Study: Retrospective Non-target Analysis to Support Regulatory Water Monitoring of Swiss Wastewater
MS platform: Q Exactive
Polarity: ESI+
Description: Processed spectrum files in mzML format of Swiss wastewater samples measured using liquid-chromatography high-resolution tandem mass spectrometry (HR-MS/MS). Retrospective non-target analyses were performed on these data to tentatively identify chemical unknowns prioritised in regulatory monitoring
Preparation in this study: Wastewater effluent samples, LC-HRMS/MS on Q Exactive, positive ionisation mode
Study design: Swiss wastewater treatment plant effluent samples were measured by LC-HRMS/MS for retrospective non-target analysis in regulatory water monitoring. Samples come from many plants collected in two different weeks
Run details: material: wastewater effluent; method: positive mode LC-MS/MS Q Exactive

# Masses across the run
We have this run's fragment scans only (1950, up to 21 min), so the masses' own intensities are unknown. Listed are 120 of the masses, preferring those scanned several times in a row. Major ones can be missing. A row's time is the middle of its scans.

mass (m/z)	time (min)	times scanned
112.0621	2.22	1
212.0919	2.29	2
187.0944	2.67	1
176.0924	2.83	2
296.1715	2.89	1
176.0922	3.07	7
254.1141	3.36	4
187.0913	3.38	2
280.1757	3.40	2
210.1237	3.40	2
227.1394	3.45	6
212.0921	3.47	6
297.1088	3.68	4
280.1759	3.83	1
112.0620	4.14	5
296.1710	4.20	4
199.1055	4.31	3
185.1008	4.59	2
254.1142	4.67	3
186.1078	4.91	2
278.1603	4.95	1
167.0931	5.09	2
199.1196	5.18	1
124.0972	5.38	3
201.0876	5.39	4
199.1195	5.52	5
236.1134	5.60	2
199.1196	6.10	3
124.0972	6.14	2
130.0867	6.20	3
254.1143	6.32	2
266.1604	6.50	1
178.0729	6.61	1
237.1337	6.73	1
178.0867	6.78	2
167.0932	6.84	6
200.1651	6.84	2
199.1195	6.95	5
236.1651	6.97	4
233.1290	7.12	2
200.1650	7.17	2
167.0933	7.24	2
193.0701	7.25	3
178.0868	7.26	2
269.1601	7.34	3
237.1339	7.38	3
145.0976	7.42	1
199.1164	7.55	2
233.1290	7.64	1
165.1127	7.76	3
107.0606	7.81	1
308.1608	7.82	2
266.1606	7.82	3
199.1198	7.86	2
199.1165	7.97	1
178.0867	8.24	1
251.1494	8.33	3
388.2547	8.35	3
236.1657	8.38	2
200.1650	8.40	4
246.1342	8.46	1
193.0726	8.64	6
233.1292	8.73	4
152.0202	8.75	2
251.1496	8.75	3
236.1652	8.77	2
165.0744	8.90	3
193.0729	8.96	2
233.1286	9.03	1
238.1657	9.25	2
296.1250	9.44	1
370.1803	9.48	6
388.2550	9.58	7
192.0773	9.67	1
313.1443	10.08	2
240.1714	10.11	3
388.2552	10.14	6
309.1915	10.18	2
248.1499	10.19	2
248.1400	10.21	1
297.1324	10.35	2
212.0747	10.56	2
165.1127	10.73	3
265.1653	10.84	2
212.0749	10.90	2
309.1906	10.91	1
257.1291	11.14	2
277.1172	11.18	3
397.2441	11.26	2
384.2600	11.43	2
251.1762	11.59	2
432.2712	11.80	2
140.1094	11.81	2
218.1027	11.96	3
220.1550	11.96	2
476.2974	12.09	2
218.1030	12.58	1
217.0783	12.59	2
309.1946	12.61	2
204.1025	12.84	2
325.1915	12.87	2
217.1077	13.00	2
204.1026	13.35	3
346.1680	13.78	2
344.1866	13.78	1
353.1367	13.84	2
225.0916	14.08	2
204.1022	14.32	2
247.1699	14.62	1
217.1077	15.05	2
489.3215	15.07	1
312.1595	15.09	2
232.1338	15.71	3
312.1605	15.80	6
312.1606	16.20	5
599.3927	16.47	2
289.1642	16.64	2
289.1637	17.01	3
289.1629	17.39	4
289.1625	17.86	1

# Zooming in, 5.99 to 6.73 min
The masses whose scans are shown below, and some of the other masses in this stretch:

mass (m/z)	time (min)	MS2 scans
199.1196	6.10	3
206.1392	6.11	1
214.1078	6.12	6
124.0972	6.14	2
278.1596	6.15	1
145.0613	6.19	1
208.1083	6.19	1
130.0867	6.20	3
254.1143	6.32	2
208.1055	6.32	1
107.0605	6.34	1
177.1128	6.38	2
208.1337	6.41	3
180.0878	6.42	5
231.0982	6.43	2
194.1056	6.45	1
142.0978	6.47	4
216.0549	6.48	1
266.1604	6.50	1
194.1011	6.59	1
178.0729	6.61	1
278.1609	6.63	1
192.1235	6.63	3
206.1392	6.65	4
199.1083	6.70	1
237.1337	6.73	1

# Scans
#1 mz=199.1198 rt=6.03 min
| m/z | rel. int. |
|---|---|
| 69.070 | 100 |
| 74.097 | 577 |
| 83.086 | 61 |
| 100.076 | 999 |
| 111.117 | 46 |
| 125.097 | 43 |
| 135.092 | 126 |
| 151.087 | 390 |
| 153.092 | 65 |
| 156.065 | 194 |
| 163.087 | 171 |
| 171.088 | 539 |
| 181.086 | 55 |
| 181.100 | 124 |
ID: Fragment formulas: 171.088 C6H11N4O2+, 100.076 C5H10NO+, 74.097 C4H12N+, 69.070 C5H9+. Likely formula C8H14N4O2 ([M+H]+, ion C8H15N4O2+). Estimated probability 0.82.

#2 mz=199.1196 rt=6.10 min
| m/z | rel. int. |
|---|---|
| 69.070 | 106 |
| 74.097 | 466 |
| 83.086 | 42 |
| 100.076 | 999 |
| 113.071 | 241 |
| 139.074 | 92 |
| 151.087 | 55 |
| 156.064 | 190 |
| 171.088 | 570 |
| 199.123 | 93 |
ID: Assigned product ions: 171.088 C6H11N4O2+, 100.076 C5H10NO+, 74.097 C4H12N+. Ion formula C8H15N4O2+; adduct and structure open. Estimated probability 0.95.

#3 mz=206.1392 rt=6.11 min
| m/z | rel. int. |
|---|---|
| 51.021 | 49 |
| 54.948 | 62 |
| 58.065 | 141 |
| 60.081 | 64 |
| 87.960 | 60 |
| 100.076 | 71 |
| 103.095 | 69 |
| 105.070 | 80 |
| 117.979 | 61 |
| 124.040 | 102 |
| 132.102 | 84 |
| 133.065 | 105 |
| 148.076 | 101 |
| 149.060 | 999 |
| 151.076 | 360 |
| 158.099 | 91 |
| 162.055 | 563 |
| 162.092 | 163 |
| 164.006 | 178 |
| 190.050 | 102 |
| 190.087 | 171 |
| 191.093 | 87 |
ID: Low-mass fragments fit 132.102 C6H14NO2+, 100.076 C5H10NO+, 60.081 C3H10N+, 58.065 C3H8N+.

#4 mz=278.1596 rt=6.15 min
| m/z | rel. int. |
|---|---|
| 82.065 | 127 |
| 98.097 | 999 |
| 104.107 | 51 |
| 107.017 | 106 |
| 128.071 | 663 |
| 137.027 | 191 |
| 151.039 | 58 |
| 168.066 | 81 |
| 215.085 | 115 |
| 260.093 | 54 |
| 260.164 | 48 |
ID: Mass differences fit C6H12O6 to 98.097. Low-mass fragments fit 128.071 C6H10NO2+, 104.107 C5H14NO+, 98.097 C6H12N+, 82.065 C5H8N+.

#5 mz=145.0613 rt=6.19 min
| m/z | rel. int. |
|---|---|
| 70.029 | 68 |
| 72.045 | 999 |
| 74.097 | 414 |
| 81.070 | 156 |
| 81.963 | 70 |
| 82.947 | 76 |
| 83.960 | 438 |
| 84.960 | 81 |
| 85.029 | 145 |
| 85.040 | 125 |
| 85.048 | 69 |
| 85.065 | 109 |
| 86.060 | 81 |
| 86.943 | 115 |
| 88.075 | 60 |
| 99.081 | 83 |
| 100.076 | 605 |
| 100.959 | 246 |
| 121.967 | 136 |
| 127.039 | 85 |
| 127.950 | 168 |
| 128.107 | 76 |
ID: Ion formula C5H9N2O3+; adduct and structure open. This scan alone may not settle the call. Some main peaks are unassigned, so the spectrum may be mixed.

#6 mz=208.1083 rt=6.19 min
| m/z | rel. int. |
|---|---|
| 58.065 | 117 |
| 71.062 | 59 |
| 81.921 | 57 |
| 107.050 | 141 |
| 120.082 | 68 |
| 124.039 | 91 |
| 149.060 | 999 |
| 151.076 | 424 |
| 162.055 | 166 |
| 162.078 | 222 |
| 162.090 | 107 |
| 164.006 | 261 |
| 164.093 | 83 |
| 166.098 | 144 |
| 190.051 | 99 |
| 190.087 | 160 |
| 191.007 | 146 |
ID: Ranked ion formulas (unconfirmed): C10H14N3O2+ 0.10. Mass differences fit C2H2O to 166.098. Low-mass fragments fit 166.098 C8H12N3O+, 162.078 C7H8N5+, 151.076 C9H11O2+, 107.050 C7H7O+, 58.065 C3H8N+.

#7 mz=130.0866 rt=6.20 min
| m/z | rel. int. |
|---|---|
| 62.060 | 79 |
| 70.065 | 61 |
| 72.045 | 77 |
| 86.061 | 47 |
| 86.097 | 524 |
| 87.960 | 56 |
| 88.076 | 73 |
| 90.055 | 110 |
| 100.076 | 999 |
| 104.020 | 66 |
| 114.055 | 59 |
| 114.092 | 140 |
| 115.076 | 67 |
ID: Likely formula C6H11NO2 ([M+H]+, ion C6H12NO2+). Estimated probability 0.92.

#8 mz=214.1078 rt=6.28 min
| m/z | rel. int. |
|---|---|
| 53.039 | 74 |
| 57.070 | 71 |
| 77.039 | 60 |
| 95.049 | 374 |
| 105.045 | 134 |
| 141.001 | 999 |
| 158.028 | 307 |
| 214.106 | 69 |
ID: Ion formula probably C10H16NO4+. This spectrum alone may not be enough to confirm it. Some main peaks are unassigned, so the spectrum may be mixed.

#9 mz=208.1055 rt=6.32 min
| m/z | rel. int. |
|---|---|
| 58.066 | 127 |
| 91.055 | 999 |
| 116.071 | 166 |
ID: Low-mass fragments fit 116.071 C5H10NO2+, 58.066 C3H8N+.

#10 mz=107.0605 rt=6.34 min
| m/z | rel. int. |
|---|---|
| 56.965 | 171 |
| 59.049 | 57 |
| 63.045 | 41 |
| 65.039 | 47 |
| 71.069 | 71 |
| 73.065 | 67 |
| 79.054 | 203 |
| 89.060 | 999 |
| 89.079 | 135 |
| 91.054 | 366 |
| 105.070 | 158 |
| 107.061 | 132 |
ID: Ion formula probably C6H7N2+. This spectrum alone may not be enough to confirm it. Some main peaks are unassigned, so the spectrum may be mixed.

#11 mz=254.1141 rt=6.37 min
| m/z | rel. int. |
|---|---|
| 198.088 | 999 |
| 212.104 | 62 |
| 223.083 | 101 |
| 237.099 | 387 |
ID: Ion formula C11H16N3O4+; adduct and structure open. This scan alone may not settle the call. Estimated probability 0.92.

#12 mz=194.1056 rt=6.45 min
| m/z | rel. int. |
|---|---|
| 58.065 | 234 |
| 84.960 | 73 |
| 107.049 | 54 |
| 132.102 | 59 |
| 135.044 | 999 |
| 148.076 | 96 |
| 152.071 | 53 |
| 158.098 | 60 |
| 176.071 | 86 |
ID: Low-mass fragments fit 152.071 C8H10NO2+, 148.076 C9H10NO+, 58.065 C3H8N+.

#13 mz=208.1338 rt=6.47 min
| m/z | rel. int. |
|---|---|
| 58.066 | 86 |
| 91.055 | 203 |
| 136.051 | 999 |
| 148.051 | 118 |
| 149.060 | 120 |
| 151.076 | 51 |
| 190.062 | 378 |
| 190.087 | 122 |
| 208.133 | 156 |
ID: Ion formula C12H18NO2+; adduct and structure open. This scan alone may not settle the call.

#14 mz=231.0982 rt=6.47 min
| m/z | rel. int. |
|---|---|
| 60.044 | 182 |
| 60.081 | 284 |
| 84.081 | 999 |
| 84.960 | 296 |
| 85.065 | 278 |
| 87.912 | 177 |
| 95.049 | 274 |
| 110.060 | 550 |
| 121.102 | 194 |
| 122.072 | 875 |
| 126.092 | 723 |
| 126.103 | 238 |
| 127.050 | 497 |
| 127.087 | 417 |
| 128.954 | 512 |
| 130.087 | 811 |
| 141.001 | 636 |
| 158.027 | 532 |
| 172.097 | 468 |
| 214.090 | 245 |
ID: Ion formula C9H15N2O5+; adduct and structure open. This scan alone may not settle the call. Estimated probability 0.95.

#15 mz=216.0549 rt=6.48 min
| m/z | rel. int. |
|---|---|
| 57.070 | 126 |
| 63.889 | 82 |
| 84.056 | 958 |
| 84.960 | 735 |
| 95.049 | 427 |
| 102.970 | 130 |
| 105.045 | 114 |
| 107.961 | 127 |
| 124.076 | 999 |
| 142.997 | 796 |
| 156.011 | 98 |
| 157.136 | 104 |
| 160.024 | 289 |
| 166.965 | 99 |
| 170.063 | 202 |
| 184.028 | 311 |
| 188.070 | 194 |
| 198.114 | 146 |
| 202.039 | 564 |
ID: Mass differences fit CH4O to 184.028. Low-mass fragments fit 124.076 C7H10NO+, 105.045 C6H5N2+, 95.049 C6H7O+, 84.056 C3H6N3+, 57.070 C4H9+.

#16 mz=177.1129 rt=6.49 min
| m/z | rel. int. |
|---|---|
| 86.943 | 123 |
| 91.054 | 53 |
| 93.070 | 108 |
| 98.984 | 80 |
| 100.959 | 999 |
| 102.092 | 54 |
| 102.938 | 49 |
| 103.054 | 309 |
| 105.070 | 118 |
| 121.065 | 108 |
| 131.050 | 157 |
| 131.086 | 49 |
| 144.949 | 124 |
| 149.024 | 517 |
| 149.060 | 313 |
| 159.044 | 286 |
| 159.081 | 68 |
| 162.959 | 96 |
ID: Low-mass fragments fit 102.092 C5H12NO+.

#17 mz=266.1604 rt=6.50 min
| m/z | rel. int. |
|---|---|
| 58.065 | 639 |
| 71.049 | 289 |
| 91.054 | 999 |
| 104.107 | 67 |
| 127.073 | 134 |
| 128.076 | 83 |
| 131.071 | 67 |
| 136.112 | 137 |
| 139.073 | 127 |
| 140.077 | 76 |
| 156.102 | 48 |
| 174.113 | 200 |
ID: Ion formula probably C11H24NO6+. This scan alone may not settle the call. Estimated probability 0.78.

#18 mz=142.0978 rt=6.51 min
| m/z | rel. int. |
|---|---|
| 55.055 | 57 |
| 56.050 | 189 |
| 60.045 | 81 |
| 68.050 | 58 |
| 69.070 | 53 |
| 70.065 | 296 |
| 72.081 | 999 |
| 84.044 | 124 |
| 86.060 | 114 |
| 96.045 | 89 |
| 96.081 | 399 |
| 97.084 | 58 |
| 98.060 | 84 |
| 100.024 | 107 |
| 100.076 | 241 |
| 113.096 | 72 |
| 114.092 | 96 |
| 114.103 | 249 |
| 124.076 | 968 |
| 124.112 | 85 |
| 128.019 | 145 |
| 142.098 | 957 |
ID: Assigned product ions: 114.103 C5H12N3+, 72.081 C4H10N+, 70.065 C4H8N+. Likely formula C6H11N3O ([M+H]+, ion C6H12N3O+). Estimated probability 0.76.

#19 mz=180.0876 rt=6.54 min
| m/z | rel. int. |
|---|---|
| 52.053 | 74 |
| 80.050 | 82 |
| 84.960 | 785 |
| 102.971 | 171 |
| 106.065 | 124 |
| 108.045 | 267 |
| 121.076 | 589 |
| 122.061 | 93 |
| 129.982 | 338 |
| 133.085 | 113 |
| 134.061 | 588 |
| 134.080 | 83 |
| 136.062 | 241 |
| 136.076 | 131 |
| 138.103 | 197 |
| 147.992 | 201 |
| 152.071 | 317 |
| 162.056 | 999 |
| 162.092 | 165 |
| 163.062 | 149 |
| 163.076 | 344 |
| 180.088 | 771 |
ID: Low-mass fragments fit 136.062 C5H6N5+.

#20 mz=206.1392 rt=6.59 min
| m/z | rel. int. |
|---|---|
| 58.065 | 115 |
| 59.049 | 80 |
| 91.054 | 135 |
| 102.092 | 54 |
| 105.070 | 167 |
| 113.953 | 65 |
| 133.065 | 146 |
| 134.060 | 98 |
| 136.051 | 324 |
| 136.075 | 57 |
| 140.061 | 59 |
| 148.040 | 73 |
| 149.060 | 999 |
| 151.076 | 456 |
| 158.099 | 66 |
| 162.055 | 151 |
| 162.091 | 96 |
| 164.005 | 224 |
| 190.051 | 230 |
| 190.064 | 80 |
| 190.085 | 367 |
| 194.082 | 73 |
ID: Low-mass fragments fit 102.092 C5H12NO+, 59.049 C3H7O+, 58.065 C3H8N+.

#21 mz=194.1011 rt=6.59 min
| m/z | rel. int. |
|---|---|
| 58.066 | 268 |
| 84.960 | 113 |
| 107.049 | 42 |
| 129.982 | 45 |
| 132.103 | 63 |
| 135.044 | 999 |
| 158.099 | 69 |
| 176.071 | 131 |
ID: Ion formula probably C10H13N2O2+. The selected precursor is its M+1 isotope peak. Estimated probability 0.89.

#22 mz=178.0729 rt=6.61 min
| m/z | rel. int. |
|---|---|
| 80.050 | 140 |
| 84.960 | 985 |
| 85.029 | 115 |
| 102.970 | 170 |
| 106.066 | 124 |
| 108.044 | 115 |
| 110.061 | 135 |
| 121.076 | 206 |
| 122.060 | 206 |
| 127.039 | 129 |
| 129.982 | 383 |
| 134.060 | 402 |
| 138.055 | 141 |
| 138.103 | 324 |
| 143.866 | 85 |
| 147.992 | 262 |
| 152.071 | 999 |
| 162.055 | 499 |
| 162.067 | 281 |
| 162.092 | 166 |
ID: Low-mass fragments fit 122.060 C7H8NO+, 121.076 C7H9N2+, 110.061 C6H8NO+, 106.066 C7H8N+, 85.029 C4H5O2+.

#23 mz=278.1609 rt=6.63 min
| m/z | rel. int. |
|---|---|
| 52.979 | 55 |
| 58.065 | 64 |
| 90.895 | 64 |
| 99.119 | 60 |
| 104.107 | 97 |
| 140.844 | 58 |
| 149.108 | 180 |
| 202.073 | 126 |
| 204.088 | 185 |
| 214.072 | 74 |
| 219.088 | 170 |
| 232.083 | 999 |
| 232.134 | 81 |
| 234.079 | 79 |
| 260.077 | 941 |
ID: Mass differences fit C3H9N to 219.088. Low-mass fragments fit 149.108 C9H13N2+, 104.107 C5H14NO+, 58.065 C3H8N+.

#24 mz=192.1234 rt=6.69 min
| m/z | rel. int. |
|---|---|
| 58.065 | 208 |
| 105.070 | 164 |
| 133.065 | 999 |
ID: Ion formula probably C8H18NO4+. This spectrum alone may not be enough to confirm it.

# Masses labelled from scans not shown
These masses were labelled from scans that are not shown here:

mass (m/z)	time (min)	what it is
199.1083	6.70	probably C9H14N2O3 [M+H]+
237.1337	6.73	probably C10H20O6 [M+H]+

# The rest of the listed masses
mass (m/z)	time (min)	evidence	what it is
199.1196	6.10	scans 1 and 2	probably C8H14N4O2 [M+H]+
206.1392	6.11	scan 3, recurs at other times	unassigned (perhaps background, or a peak's tail)
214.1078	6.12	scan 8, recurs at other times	tentatively C10H16NO4+ (the spectrum may be mixed) (perhaps background, or a peak's tail)
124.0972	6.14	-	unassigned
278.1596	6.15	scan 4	unassigned
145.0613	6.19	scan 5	probably C5H9N2O3+ (the spectrum may be mixed)
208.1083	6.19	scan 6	unassigned
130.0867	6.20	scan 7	probably C6H11NO2 [M+H]+
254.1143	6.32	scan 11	probably C11H16N3O4+
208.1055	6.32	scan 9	unassigned
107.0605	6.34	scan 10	tentatively C6H7N2+ (the spectrum may be mixed)
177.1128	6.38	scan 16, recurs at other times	unassigned (perhaps background, or a peak's tail)
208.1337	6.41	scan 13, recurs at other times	probably C12H18NO2+ (perhaps background, or a peak's tail)
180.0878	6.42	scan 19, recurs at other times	unassigned (perhaps background, or a peak's tail)
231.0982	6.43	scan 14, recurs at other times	probably C9H15N2O5+ (perhaps background, or a peak's tail)
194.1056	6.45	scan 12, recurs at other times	unassigned (perhaps background, or a peak's tail)
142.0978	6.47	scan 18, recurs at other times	probably C6H11N3O [M+H]+ (perhaps background, or a peak's tail)
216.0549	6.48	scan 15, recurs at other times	unassigned (perhaps background, or a peak's tail)
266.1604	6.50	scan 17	tentatively C11H24NO6+
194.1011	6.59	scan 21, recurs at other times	perhaps an isotope peak of C10H13N2O2+ (perhaps background, or a peak's tail)
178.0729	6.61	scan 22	unassigned
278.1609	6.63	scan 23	unassigned
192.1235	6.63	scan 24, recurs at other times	tentatively C8H18NO4+ (perhaps background, or a peak's tail)
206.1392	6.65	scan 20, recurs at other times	unassigned (perhaps background, or a peak's tail)